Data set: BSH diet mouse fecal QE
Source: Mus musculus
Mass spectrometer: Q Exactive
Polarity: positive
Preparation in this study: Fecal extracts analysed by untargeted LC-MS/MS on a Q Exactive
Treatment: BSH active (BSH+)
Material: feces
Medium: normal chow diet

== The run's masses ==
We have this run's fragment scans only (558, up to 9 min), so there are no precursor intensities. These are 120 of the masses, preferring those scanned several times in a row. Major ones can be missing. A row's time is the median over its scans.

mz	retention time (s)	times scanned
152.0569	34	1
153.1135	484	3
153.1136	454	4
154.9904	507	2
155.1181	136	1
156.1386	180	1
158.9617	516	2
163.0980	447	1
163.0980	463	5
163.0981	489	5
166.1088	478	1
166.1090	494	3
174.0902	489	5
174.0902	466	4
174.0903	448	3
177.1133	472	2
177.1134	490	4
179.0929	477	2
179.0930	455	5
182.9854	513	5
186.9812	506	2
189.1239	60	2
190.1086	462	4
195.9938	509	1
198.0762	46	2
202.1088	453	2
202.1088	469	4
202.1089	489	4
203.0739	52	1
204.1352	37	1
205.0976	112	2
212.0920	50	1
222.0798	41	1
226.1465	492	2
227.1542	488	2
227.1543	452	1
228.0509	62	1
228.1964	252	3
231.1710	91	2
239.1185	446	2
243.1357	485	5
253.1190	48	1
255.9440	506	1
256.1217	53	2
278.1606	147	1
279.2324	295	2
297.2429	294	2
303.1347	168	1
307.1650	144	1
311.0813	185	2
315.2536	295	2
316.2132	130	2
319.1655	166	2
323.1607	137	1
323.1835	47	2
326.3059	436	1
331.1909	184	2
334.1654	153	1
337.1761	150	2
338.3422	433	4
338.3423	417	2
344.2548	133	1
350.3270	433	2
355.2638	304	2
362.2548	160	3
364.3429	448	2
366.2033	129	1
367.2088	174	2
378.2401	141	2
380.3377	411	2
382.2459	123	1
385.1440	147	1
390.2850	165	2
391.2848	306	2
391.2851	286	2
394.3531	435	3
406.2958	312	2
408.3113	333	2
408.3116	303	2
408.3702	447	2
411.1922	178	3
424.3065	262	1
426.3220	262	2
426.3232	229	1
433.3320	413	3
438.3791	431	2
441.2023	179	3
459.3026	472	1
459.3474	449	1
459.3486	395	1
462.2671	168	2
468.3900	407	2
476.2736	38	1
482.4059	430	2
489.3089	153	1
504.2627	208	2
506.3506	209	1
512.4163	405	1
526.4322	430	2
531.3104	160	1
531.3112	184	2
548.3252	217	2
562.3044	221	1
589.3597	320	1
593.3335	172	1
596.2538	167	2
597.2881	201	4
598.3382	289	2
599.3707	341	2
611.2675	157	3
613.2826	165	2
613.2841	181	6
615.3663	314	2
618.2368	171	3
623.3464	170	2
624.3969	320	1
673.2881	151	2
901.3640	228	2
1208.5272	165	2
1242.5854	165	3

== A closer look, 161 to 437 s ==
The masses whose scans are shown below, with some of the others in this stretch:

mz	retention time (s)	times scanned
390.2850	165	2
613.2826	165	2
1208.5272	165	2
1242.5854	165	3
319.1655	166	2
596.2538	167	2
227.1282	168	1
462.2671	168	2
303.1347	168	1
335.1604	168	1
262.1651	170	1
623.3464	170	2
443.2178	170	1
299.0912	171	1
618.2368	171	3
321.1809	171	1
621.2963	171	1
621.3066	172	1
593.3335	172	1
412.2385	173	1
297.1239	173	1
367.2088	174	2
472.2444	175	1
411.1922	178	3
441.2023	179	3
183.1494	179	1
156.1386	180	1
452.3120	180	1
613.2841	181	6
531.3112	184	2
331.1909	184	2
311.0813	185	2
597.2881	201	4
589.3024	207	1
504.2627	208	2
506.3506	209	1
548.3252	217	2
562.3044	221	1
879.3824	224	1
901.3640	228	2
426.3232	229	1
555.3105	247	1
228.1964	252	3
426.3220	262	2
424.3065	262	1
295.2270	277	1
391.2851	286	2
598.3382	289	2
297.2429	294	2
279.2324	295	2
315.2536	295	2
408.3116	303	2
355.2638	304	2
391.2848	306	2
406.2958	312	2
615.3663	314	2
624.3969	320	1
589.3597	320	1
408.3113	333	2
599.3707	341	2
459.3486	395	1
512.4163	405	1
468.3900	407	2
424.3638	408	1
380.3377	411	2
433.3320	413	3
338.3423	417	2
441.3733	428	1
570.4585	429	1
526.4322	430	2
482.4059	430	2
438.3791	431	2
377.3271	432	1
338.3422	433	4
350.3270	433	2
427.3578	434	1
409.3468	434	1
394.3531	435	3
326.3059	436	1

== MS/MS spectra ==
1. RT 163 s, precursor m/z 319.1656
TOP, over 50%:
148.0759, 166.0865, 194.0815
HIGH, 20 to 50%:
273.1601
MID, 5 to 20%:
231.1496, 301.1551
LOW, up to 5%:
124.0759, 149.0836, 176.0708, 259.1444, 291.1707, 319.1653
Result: Ion formula C17H23N2O4+; adduct and structure open.
Assigned peaks:
  124.0759 C7H10NO+ (loss of C10H13NO3)
  148.0759 C9H10NO+ (loss of C8H13NO3)
  166.0865 C9H12NO2+ (loss of C8H11NO2)
  176.0708 C10H10NO2+ (loss of C7H13NO2)
  194.0815 C10H12NO3+ (loss of C7H11NO)
  231.1496 C14H19N2O+ (loss of C3H4O3)
  273.1601 C16H21N2O2+ (loss of CH2O2)
  301.1551 C17H21N2O3+ (loss of H2O)
  319.1653 C17H23N2O4+ (precursor)

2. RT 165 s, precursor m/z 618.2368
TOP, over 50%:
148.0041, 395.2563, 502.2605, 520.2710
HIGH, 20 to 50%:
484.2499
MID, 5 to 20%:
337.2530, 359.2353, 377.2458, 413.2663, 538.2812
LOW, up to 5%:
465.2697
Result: [M+Na]+ of C26H45NO10S2; a weak lead is 3-Sulfocholyltaurine, CC(CCC(=O)NCCS(=O)(=O)O)C1CCC2C3C(O)CC4CC(OS(=O)(=O)O)CCC4(C)C3CC(O)C12C or something close to it.
Structure candidates for C26H45NO10S2 [M+Na]+, most likely first:
  14% 3-Sulfocholyltaurine, CC(CCC(=O)NCCS(=O)(=O)O)C1CCC2C3C(O)CC4CC(OS(=O)(=O)O)CCC4(C)C3CC(O)C12C
  9% CC(CCC(=O)NCCS(=O)(=O)O)C1CCC2C3C(OS(=O)(=O)O)CC4CC(O)CCC4(C)C3CC(O)C12C
  7% CC(CCC(=O)NCCS(=O)(=O)O)C1CCC2C3C(OS(=O)(=O)O)C(O)C4CC(O)CCC4(C)C3CCC12C
  70% none of these
Assigned peaks:
  413.2663 C24H38NaO4+
  484.2499 C25H40O7S+•
  502.2605 C25H42O8S+•
  520.2710 C26H43NNaO6S+ (loss of H2O4S)
  538.2812 C26H45NNaO7S+ (loss of SO3)

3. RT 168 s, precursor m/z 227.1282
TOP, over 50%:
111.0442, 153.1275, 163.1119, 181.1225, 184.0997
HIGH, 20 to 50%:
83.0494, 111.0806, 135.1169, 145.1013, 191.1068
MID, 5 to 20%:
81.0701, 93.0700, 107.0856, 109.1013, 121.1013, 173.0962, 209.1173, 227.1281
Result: Ion formula C12H19O4+; adduct and structure open. May be an in-source fragment.
Assigned peaks:
  81.0701 C6H9+ (loss of C6H10O4)
  83.0494 C5H7O+ (loss of C7H12O3)
  93.0700 C7H9+ (loss of C5H10O4)
  107.0856 C8H11+ (loss of C4H8O4)
  109.1013 C8H13+ (loss of C4H6O4)
  111.0442 C6H7O2+ (loss of C6H12O2)
  111.0806 C7H11O+ (loss of C5H8O3)
  121.1013 C9H13+ (loss of C3H6O4)
  135.1169 C10H15+ (loss of C2H4O4)
  145.1013 C11H13+
  153.1275 C10H17O+ (loss of C2H2O3)
  163.1119 C11H15O+ (loss of CH2O2 + H2O)
  173.0962 C12H13O+ (loss of 3 H2O)
  181.1225 C11H17O2+ (loss of CH2O2)
  191.1068 C12H15O2+ (loss of 2 H2O)
  209.1173 C12H17O3+ (loss of H2O)
  227.1281 C12H19O4+ (precursor)

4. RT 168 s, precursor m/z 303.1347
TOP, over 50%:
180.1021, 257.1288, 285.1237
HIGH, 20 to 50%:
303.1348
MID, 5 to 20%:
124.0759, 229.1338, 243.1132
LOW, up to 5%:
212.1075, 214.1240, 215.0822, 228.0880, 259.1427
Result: Ion formula C16H19N2O4+; adduct and structure open.
Assigned peaks:
  124.0759 C7H10NO+ (loss of C9H9NO3)
  180.1021 C10H14NO2+ (loss of C6H5NO2)
  212.1075 C14H14NO+ (loss of C2H5NO3)
  229.1338 C14H17N2O+ (loss of C2H2O3)
  243.1132 C14H15N2O2+ (loss of C2H4O2)
  257.1288 C15H17N2O2+ (loss of CH2O2)
  285.1237 C16H17N2O3+ (loss of H2O)
  303.1348 C16H19N2O4+ (precursor)

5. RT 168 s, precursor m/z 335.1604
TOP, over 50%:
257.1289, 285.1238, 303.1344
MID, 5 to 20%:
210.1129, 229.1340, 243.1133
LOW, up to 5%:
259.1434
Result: Ion C17H23N2O5+, likely [M+H]+ of C17H22N2O5; structure open.
Assigned peaks:
  210.1129 C11H16NO3+ (loss of C6H7NO2)
  229.1340 C14H17N2O+ (loss of C3H6O4)
  243.1133 C14H15N2O2+ (loss of C3H8O3)
  257.1289 C15H17N2O2+ (loss of C2H6O3)
  285.1238 C16H17N2O3+
  303.1344 C16H19N2O4+ (loss of CH4O)

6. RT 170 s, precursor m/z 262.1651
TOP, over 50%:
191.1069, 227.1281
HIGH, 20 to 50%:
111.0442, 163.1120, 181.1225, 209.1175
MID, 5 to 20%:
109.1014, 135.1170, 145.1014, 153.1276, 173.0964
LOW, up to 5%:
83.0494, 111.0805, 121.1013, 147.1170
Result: Ion C12H24NO5+, likely [M+NH4]+ of C12H20O5; structure open.
Assigned peaks:
  109.1014 C8H13+ (loss of C4H11NO5)
  111.0442 C6H7O2+
  111.0805 C7H11O+ (loss of C5H13NO4)
  135.1170 C10H15+
  145.1014 C11H13+
  153.1276 C10H17O+ (loss of C2H7NO4)
  163.1120 C11H15O+
  173.0964 C12H13O+
  181.1225 C11H17O2+
  191.1069 C12H15O2+
  209.1175 C12H17O3+ (loss of 2 H2O + NH3)
  227.1281 C12H19O4+ (loss of H2O + NH3)

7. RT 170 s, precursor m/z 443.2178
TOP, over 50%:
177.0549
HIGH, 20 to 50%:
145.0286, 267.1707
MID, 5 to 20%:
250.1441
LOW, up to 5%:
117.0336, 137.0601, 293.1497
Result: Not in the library, but it fragments like Diferuloyl putrescine (COc1cc(C=CC(=O)NCCCCNC(=O)C=Cc2ccc(O)c(OC)c2)ccc1O) offset by +2.0157 = +H2. Formula C24H30N2O6, [M+H]+. Most simply two more hydrogens (a reduced form), position undetermined. The link is tentative.
Assigned peaks:
  117.0336 C8H5O+
  145.0286 C9H5O2+
  177.0549 C10H9O3+
  250.1441 C14H20NO3+ (loss of C10H11NO3)
  267.1707 C14H23N2O3+ (loss of C10H8O3)
  293.1497 C15H21N2O4+ (loss of C9H10O2)

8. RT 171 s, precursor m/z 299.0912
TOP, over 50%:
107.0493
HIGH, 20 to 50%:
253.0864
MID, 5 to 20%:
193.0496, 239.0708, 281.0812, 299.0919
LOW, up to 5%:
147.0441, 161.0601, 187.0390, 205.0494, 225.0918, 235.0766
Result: Ion formula C17H15O5+; adduct and structure open.
Assigned peaks:
  107.0493 C7H7O+ (loss of C10H8O4)
  161.0601 C10H9O2+ (loss of C7H6O3)
  193.0496 C10H9O4+ (loss of C7H6O)
  239.0708 C15H11O3+ (loss of C2H4O2)
  253.0864 C16H13O3+ (loss of CH2O2)
  281.0812 C17H13O4+ (loss of H2O)
  299.0919 C17H15O5+ (precursor)

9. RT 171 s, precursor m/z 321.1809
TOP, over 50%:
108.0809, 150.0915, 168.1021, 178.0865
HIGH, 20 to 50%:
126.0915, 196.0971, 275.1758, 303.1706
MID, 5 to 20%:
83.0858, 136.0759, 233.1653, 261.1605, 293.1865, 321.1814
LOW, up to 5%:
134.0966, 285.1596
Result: Ion C17H25N2O4+, likely [M+H]+ of C17H24N2O4; structure open.
Assigned peaks:
  83.0858 C6H11+
  108.0809 C7H10N+
  126.0915 C7H12NO+ (loss of C10H13NO3)
  134.0966 C9H12N+ (loss of C8H13NO4)
  136.0759 C8H10NO+ (loss of C9H15NO3)
  150.0915 C9H12NO+ (loss of C8H13NO3)
  168.1021 C9H14NO2+ (loss of C8H11NO2)
  178.0865 C10H12NO2+ (loss of C7H13NO2)
  196.0971 C10H14NO3+ (loss of C7H11NO)
  233.1653 C14H21N2O+ (loss of C3H4O3)
  261.1605 C15H21N2O2+ (loss of C2H4O2)
  275.1758 C16H23N2O2+ (loss of CH2O2)
  285.1596 C17H21N2O2+ (loss of 2 H2O)
  293.1865 C16H25N2O3+ (loss of CO)
  303.1706 C17H23N2O3+ (loss of H2O)
  321.1814 C17H25N2O4+ (precursor)

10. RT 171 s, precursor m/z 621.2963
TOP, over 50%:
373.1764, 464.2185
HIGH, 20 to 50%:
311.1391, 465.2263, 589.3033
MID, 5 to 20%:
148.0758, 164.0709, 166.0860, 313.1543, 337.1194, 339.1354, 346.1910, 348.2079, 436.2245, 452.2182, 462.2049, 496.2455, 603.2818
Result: Ion C33H41N4O8+, likely [M+H]+ of C33H40N4O8; structure open.
Structure candidates for C33H40N4O8 [M+H]+, most likely first:
  8% CCC1=C(C)C(Cc2[nH]c(C3c4[nH]c(CC5NC(=O)C(C)=C5CCO)c(C)c4C(=O)C3C(=O)O)c(CCC(=O)O)c2C)NC1=O (in silico)
  3% CCc1c(C2c3[nH]c(Cc4[nH]c(C=O)c(C)c4CCO)c(C)c3C(=O)C2C(=O)O)[nH]c(CC2NC(=O)C(C(O)CO)=C2C)c1C (in silico)
  89% none of these
Assigned peaks:
  148.0758 C9H10NO+
  164.0709 C9H10NO2+
  166.0860 C9H12NO2+
  311.1391 C18H19N2O3+
  313.1543 C18H21N2O3+
  337.1194 C19H17N2O4+
  339.1354 C19H19N2O4+
  346.1910 C22H24N3O+
  348.2079 C22H26N3O+
  373.1764 C20H25N2O5+
  436.2245 C25H30N3O4+ (loss of C8H11NO4)
  452.2182 C25H30N3O5+ (loss of C8H11NO3)
  464.2185 C26H30N3O5+ (loss of C7H11NO3)
  496.2455 C27H34N3O6+ (loss of C6H7NO2)
  603.2818 C33H39N4O7+ (loss of H2O)

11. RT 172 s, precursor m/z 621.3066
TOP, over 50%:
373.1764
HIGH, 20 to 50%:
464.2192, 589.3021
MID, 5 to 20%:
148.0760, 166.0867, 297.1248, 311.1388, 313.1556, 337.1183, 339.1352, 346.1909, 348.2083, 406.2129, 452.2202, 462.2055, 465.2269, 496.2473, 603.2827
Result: Small ions: 166.0867 C9H12NO2+.

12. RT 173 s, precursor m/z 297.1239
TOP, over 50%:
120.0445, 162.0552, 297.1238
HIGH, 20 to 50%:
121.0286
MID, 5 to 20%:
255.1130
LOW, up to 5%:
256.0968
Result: Ion formula C17H17N2O3+; adduct and structure open.
Assigned peaks:
  120.0445 C7H6NO+ (loss of C10H11NO2)
  121.0286 C7H5O2+ (loss of C10H12N2O)
  162.0552 C9H8NO2+ (loss of C8H9NO)
  255.1130 C15H15N2O2+ (loss of C2H2O)
  256.0968 C15H14NO3+ (loss of C2H3N)
  297.1238 C17H17N2O3+ (precursor)

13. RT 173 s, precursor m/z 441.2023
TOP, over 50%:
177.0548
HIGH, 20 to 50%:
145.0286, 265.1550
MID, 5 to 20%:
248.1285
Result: Tentative: Diferuloyl putrescine (C24H28N2O6, [M+H]+), COc1cc(C=CC(=O)NCCCCNC(=O)C=Cc2ccc(O)c(OC)c2)ccc1O, or a close isomer.
Assigned peaks:
  145.0286 C9H5O2+
  177.0548 C10H9O3+
  248.1285 C14H18NO3+ (loss of C10H11NO3)
  265.1550 C14H21N2O3+ (loss of C10H8O3)

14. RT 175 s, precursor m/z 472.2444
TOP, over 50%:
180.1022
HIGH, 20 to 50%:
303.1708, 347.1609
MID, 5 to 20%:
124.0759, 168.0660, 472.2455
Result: Small ions: 168.0660 C8H10NO3+, 124.0759 C7H10NO+. Formula candidates: C21H40NNaO7P+ 0.37; C25H34N3O6+ 0.29.

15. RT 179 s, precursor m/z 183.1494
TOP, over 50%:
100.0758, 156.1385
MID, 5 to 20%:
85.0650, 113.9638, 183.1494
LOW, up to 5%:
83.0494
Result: Ion formula C10H19N2O+; adduct and structure open.
Assigned peaks:
  83.0494 C5H7O+ (loss of C5H12N2)
  85.0650 C5H9O+ (loss of C5H10N2)
  100.0758 C5H10NO+ (loss of C5H9N)
  156.1385 C9H18NO+ (loss of HCN)
  183.1494 C10H19N2O+ (precursor)

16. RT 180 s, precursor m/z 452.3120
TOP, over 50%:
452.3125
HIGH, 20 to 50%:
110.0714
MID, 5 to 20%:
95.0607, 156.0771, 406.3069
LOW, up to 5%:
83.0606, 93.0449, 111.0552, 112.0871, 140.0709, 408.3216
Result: Ion C24H42N3O5+, likely [M+H]+ of C24H41N3O5; structure open.
Structure candidates for C24H41N3O5 [M+H]+, most likely first:
  9% O=C(O)CCCCCCCCCCCCCCCCC(=O)NC(Cc1cnc[nH]1)C(=O)O (in silico)
  5% O=C(CCCCCCCC1OC1CCCCCCCCO)NC(Cc1cnc[nH]1)C(=O)O (in silico)
  86% none of these
Assigned peaks:
  83.0606 C4H7N2+
  93.0449 C5H5N2+
  95.0607 C5H7N2+
  110.0714 C5H8N3+
  112.0871 C5H10N3+
  140.0709 C7H10NO2+
  156.0771 C6H10N3O2+
  406.3069 C23H40N3O3+ (loss of CH2O2)
  408.3216 C23H42N3O3+ (loss of CO2)
  452.3125 C24H42N3O5+ (precursor)

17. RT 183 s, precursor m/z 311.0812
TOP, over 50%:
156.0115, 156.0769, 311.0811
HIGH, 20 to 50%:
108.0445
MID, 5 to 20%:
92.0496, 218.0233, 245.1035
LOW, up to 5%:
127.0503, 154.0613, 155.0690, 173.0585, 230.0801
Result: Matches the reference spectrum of Sulfadimethoxine. Formula C12H14N4O4S, ion [M+H]+, structure COc1cc(NS(=O)(=O)c2ccc(N)cc2)nc(OC)n1.
Assigned peaks:
  92.0496 C6H6N+ (piece *c1ccc(N)cc1)
  108.0445 C6H6NO+
  127.0503 C5H7N2O2+ (loss of C7H8N2O2S)
  154.0613 C6H8N3O2+ (piece *Nc1cc(OC)nc(OC)n1)
  156.0115 C6H6NO2S+ (piece *S(=O)(=O)c1ccc(N)cc1)
  156.0769 C6H10N3O2+ (piece *Nc1cc(OC)nc(OC)n1)
  218.0233 C6H8N3O4S+ (piece *S(=O)(=O)Nc1cc(OC)nc(OC)n1)
  245.1035 C12H13N4O2+ (loss of H2O2S)
  311.0811 C12H15N4O4S+ (precursor)

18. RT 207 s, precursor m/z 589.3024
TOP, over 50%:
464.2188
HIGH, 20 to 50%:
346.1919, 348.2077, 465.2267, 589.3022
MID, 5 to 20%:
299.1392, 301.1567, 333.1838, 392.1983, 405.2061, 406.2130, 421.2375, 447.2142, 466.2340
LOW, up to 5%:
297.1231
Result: Ion C33H41N4O6+, likely [M+H]+ of C33H40N4O6; structure open. Class: Tetrapyrroles and derivatives.
Structure candidates for C33H40N4O6 [M+H]+, most likely first:
  10% CC=C1C(=CC2=NC(=Cc3[nH]c(CC4NC(=O)C(CC)=C4C)c(C)c3CCC(=O)O)C(CCC(=O)O)=C2C)NC(=O)C1C (in silico)
  90% none of these
Assigned peaks:
  299.1392 C17H19N2O3+
  333.1838 C21H23N3O+•
  346.1919 C22H24N3O+
  348.2077 C22H26N3O+
  392.1983 C23H26N3O3+ (loss of C10H15NO3)
  405.2061 C26H29O4+ (loss of C7H12N4O2)
  406.2130 C24H28N3O3+ (loss of C9H13NO3)
  421.2375 C27H33O4+ (loss of C6H8N4O2)
  464.2188 C26H30N3O5+ (loss of C7H11NO)
  466.2340 C26H32N3O5+ (loss of C7H9NO)
  589.3022 C33H41N4O6+ (precursor)

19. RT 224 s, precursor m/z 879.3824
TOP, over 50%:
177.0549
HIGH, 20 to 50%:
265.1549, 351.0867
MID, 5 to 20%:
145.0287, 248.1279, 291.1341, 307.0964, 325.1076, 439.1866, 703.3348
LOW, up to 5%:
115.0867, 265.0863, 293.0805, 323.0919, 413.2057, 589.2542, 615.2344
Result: Ion C48H55N4O12+, likely [M+H]+ of C48H54N4O12; structure open.
Assigned peaks:
  145.0287 C9H5O2+
  177.0549 C10H9O3+
  248.1279 C14H18NO3+
  265.1549 C14H21N2O3+
  291.1341 C15H19N2O4+
  293.0805 C18H13O4+
  307.0964 C19H15O4+
  351.0867 C20H15O6+
  439.1866 C24H27N2O6+
  703.3348 C38H47N4O9+ (loss of C10H8O3)

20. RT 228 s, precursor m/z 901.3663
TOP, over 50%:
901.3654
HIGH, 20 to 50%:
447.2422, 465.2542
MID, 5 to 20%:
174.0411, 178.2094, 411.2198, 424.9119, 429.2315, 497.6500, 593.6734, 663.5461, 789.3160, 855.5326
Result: Appears at about the same time as scan 19, and together they fit one molecule, C48H54N4O12, as [M+H]+ there and [M+Na]+ here. The ion is then C48H54N4NaO12+.
Assigned peaks:
  174.0411 C7H7N2NaO2+•
  901.3654 C48H54N4NaO12+ (precursor)

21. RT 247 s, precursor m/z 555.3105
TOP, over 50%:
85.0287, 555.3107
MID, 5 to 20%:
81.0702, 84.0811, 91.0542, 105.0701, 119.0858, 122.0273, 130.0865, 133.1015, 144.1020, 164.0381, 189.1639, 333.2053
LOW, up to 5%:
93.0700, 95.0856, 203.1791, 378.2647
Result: Formula candidates: C28H47N2O7S+ 0.62. If C28H47N2O7S+: peaks explained: 378.2647 C22H36NO4+, 333.2053 C20H29O4+, 203.1791 C15H23+, 189.1639 C14H21+, 164.0381 C5H10NO3S+, 144.1020 C7H14NO2+, 133.1015 C10H13+, 130.0865 C6H12NO2+, 122.0273 C3H8NO2S+, 119.0858 C9H11+, 105.0701 C8H9+, 95.0856 C7H11+, 93.0700 C7H9+, 91.0542 C7H7+, 85.0287 C4H5O2+, 84.0811 C5H10N+, 81.0702 C6H9+.

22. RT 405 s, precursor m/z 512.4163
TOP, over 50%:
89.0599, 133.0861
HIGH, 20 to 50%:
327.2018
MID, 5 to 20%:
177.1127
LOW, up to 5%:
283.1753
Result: Ion C26H58NO8+, likely [M+NH4]+ of C26H54O8; structure open.
Assigned peaks:
  89.0599 C4H9O2+
  133.0861 C6H13O3+
  177.1127 C8H17O4+
  283.1753 C12H27O7+
  327.2018 C14H31O8+ (loss of C12H27N)

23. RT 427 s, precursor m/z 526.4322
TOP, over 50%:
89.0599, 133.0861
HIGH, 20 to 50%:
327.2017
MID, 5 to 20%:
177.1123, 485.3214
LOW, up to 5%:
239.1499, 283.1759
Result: Ion C27H60NO8+, likely [M+NH4]+ of C27H56O8; structure open. Class: Organooxygen compounds.
Structure candidates for C27H56O8 [M+NH4]+, most likely first:
  19% CCCCCCCCCCCCCOCCOCCOCCOCCOCCOCCOCCO
  10% CCCCCCCCCCCC(C)OCCOCCOCCOCCOCCOCCOCCO (in silico)
  71% none of these
Assigned peaks:
  327.2017 C14H31O8+ (loss of C13H29N)

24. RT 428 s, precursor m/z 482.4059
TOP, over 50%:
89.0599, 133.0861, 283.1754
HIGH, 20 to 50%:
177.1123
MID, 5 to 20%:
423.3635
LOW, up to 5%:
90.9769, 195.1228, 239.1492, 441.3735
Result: Ion C25H56NO7+, likely [M+NH4]+ of C25H52O7; structure open. Class: Organooxygen compounds.
Structure candidates for C25H52O7 [M+NH4]+, most likely first:
  28% CCCCCCCCCCCCCOCCOCCOCCOCCOCCOCCO
  6% CCCCCCCCCCCC(C)OCCOCCOCCOCCOCCOCCO (in silico)
  66% none of these
Assigned peaks:
  195.1228 C8H19O5+
  283.1754 C12H27O7+ (loss of C13H29N)

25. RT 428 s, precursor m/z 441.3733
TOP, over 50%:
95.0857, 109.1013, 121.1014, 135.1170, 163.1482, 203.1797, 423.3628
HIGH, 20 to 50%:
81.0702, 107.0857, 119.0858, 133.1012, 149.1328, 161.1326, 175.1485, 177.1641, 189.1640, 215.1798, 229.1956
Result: Ion formula C30H49O2+; adduct and structure open.
Assigned peaks:
  81.0702 C6H9+
  95.0857 C7H11+
  107.0857 C8H11+
  109.1013 C8H13+
  119.0858 C9H11+
  121.1014 C9H13+
  133.1012 C10H13+
  135.1170 C10H15+
  149.1328 C11H17+
  161.1326 C12H17+
  163.1482 C12H19+
  175.1485 C13H19+
  177.1641 C13H21+
  189.1640 C14H21+
  203.1797 C15H23+
  215.1798 C16H23+
  229.1956 C17H25+
  423.3628 C30H47O+ (loss of H2O)

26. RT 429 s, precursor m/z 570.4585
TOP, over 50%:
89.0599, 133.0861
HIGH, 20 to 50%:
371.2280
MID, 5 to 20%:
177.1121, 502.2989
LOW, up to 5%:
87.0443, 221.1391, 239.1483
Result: Ion C29H64NO9+, likely [M+NH4]+ of C29H60O9; structure open.
Structure candidates for C29H60O9 [M+NH4]+, most likely first:
  26% CCCCCCCCCCCC(C)OCCOCCOCCOCCOCCOCCOCCOCCO
  14% CCCCCCCCCCCCCOCCOCCOCCOCCOCCOCCOCCOCCO
  4% CCCCCCCCCCC(CC)OCCOCCOCCOCCOCCOCCOCCOCCO (in silico)
  3% CCCCCCC(CCCCCC)OCCOCCOCCOCCOCCOCCOCCOCCO (in silico)
  53% none of these
Assigned peaks:
  87.0443 C4H7O2+
  89.0599 C4H9O2+
  133.0861 C6H13O3+
  177.1121 C8H17O4+
  371.2280 C16H35O9+ (loss of C13H29N)

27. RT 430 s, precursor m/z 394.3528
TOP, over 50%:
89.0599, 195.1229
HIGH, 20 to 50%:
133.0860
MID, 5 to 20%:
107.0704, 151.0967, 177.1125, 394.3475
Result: Ion C21H48NO5+, likely [M+NH4]+ of C21H44O5; structure open. Class: Organooxygen compounds.
Structure candidates for C21H44O5 [M+NH4]+, most likely first:
  13% 2-[2-[2-(2-tridecoxyethoxy)ethoxy]ethoxy]ethanol, CCCCCCCCCCCCCOCCOCCOCCOCCO
  6% 2-[2-[2-(2-tridecan-7-yloxyethoxy)ethoxy]ethoxy]ethanol, CCCCCCC(CCCCCC)OCCOCCOCCOCCO
  4% CCCCCCCCCCCC(C)OCCOCCOCCOCCO (in silico)
  77% none of these
Assigned peaks:
  107.0704 C4H11O3+
  151.0967 C6H15O4+
  195.1229 C8H19O5+ (loss of C13H29N)

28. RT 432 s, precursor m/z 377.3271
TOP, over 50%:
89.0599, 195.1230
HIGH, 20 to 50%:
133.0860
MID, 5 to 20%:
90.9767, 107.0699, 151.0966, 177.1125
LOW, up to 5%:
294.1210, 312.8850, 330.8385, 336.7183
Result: Comes out with scan 27, and the two masses fit one molecule, C21H44O5, as [M+NH4]+ there and [M+H]+ here. That would make the ion C21H45O5+.
Structure candidates for C21H44O5 [M+H]+, most likely first:
  46% 2-[2-[2-(2-tridecoxyethoxy)ethoxy]ethoxy]ethanol, CCCCCCCCCCCCCOCCOCCOCCOCCO
  3% 2-[2-[2-[2-(11-methyldodecoxy)ethoxy]ethoxy]ethoxy]ethanol, CC(C)CCCCCCCCCCOCCOCCOCCOCCO
  51% none of these
Assigned peaks:
  107.0699 C4H11O3+
  151.0966 C6H15O4+
  195.1230 C8H19O5+ (loss of C13H26)

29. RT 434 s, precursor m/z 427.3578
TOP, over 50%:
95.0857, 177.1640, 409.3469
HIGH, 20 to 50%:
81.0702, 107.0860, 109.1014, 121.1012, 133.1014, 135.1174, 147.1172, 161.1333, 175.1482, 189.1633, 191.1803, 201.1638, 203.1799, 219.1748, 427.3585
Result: Ion formula C29H47O2+; adduct and structure open.
Structure candidates for C29H46O2 [M+H]+, most likely first:
  12% CC1(C)CCC2(C=O)CCC3C(=CCC4C3(C)CCC3C(C)(C)C(O)CCC34C)C2C1
  10% CC1C(O)CCC2(C)C1CCC1(C)C2CC=C2C3CC(C)(C)CCC3(C=O)CCC21C
  7% CC1CCC2(C=O)CCC3(C)C(=CCC4C5(C)CCC(O)C(C)(C)C5CCC43C)C2C1
  4% C=C(C)C1CCC2(C=O)CCC3(C)C(CCC4C5(C)CCC(O)C(C)C5CCC43C)C12
  67% none of these
Assigned peaks:
  81.0702 C6H9+
  95.0857 C7H11+
  107.0860 C8H11+
  109.1014 C8H13+
  121.1012 C9H13+
  133.1014 C10H13+
  135.1174 C10H15+
  147.1172 C11H15+
  161.1333 C12H17+
  175.1482 C13H19+
  177.1640 C13H21+
  189.1633 C14H21+
  191.1803 C14H23+
  201.1638 C15H21+
  203.1799 C15H23+
  219.1748 C15H23O+
  409.3469 C29H45O+ (loss of H2O)
  427.3585 C29H47O2+ (precursor)

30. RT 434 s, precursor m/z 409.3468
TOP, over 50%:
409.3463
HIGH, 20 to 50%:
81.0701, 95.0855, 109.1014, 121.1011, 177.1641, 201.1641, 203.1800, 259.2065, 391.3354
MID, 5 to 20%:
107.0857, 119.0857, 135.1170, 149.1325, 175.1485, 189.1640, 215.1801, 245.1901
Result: Ion formula C29H45O+; adduct and structure open.
Assigned peaks:
  81.0701 C6H9+
  95.0855 C7H11+
  107.0857 C8H11+
  109.1014 C8H13+
  119.0857 C9H11+
  121.1011 C9H13+
  135.1170 C10H15+
  149.1325 C11H17+
  175.1485 C13H19+
  177.1641 C13H21+
  189.1640 C14H21+
  201.1641 C15H21+
  203.1800 C15H23+
  215.1801 C16H23+ (loss of C13H22O)
  245.1901 C17H25O+ (loss of C12H20)
  259.2065 C18H27O+ (loss of C11H18)
  391.3354 C29H43+ (loss of H2O)
  409.3463 C29H45O+ (precursor)

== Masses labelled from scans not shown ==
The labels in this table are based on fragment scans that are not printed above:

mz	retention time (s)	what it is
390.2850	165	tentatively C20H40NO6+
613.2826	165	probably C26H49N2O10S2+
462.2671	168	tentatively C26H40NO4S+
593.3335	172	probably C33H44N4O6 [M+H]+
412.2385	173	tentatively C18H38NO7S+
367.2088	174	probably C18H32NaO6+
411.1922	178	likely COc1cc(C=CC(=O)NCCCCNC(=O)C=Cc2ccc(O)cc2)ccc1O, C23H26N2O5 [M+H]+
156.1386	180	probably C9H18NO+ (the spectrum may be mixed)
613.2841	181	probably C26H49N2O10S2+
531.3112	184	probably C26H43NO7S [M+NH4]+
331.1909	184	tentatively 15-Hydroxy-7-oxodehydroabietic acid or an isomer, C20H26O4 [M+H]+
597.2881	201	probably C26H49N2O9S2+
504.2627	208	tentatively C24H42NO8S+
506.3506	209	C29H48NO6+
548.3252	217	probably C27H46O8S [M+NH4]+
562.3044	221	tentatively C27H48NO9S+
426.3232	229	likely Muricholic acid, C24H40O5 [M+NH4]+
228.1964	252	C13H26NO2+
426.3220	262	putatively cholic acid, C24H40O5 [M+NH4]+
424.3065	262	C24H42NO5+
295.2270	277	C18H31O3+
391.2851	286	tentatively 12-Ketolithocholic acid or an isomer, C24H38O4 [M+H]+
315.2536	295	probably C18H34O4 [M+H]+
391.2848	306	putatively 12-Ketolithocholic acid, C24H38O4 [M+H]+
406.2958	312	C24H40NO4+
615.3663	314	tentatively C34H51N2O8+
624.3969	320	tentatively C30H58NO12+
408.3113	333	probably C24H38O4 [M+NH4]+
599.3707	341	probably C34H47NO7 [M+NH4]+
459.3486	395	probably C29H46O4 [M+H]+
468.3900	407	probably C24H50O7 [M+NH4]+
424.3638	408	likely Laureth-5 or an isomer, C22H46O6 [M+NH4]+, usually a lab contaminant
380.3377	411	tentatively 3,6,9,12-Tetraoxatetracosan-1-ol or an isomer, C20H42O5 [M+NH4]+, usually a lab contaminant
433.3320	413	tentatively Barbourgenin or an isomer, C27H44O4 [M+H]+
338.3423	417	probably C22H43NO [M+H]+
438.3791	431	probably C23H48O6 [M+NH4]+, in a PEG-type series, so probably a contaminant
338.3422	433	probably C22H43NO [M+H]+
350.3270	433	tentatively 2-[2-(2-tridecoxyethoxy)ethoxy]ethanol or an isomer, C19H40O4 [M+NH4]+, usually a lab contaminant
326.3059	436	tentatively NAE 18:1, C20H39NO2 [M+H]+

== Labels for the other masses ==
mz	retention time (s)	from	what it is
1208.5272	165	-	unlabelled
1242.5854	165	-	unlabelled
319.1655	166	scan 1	C17H23N2O4+
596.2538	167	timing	probably [M+H]+ of the molecule that gives 618.2368 (tentatively 3-Sulfocholyltaurine or an isomer)
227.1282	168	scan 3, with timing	probably [M+H-H2O]+ of the molecule that gives 262.1651 (C12H20O5)
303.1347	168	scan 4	C16H19N2O4+
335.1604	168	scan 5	probably C17H22N2O5 [M+H]+
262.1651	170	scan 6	probably C12H20O5 [M+NH4]+
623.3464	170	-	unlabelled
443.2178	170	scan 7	probably C24H30N2O6 [M+H]+
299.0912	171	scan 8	C17H15O5+
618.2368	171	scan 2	tentatively 3-Sulfocholyltaurine or an isomer, C26H45NO10S2 [M+Na]+
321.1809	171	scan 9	probably C17H24N2O4 [M+H]+
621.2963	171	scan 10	probably C33H40N4O8 [M+H]+
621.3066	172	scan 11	unlabelled
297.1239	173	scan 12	C17H17N2O3+
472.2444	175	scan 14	unlabelled
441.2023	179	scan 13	tentatively Diferuloyl putrescine or an isomer, C24H28N2O6 [M+H]+
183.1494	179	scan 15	C10H19N2O+
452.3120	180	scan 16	probably C24H41N3O5 [M+H]+
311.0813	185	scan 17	putatively Sulfadimethoxine, C12H14N4O4S [M+H]+, often an added standard
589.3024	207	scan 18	probably C33H40N4O6 [M+H]+
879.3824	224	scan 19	probably C48H54N4O12 [M+H]+
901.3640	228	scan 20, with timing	probably [M+Na]+ of the molecule that gives 879.3824 (C48H54N4O12)
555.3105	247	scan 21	unlabelled
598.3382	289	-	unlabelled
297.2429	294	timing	probably [M+H-H2O]+ of the molecule that gives 315.2536 (C18H34O4)
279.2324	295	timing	probably [M+H-2H2O]+ of the molecule that gives 315.2536 (C18H34O4)
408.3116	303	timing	probably [M+NH4]+ of the molecule that gives 391.2848 (putatively 12-Ketolithocholic acid)
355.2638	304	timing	probably [M+H-2H2O]+ of the molecule that gives 391.2848 (putatively 12-Ketolithocholic acid)
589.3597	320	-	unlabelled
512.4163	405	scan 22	probably C26H54O8 [M+NH4]+
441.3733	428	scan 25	C30H49O2+
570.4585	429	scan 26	probably C29H60O9 [M+NH4]+, in a PEG-type series, so probably a contaminant
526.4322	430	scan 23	probably C27H56O8 [M+NH4]+, in a PEG-type series, so probably a contaminant
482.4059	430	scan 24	probably C25H52O7 [M+NH4]+, in a PEG-type series, so probably a contaminant
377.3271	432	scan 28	probably C21H44O5 [M+H]+
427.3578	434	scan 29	C29H47O2+
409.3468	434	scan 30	C29H45O+
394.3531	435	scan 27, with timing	probably [M+NH4]+ of the molecule that gives 377.3271 (C21H44O5)

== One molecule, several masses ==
- At 170 s, 2 masses probably come from one molecule, C12H20O5: 262.1651 [M+NH4]+ and 227.1282 [M+H-H2O]+.
- At 171 s, 2 masses probably come from one molecule, tentatively 3-Sulfocholyltaurine or an isomer (C26H45NO10S2): 618.2368 [M+Na]+ and 596.2538 [M+H]+.
- At 224 s, 2 masses probably come from one molecule, C48H54N4O12: 879.3824 [M+H]+ and 901.3640 [M+Na]+.
- At 295 s, 3 masses probably come from one molecule, C18H34O4: 315.2536 [M+H]+, 297.2429 [M+H-H2O]+ and 279.2324 [M+H-2H2O]+.
- At 306 s, 3 masses probably come from one molecule, putatively 12-Ketolithocholic acid (C24H38O4): 391.2848 [M+H]+, 408.3116 [M+NH4]+ and 355.2638 [M+H-2H2O]+.
- At 432 s, 2 masses probably come from one molecule, C21H44O5: 377.3271 [M+H]+ and 394.3531 [M+NH4]+.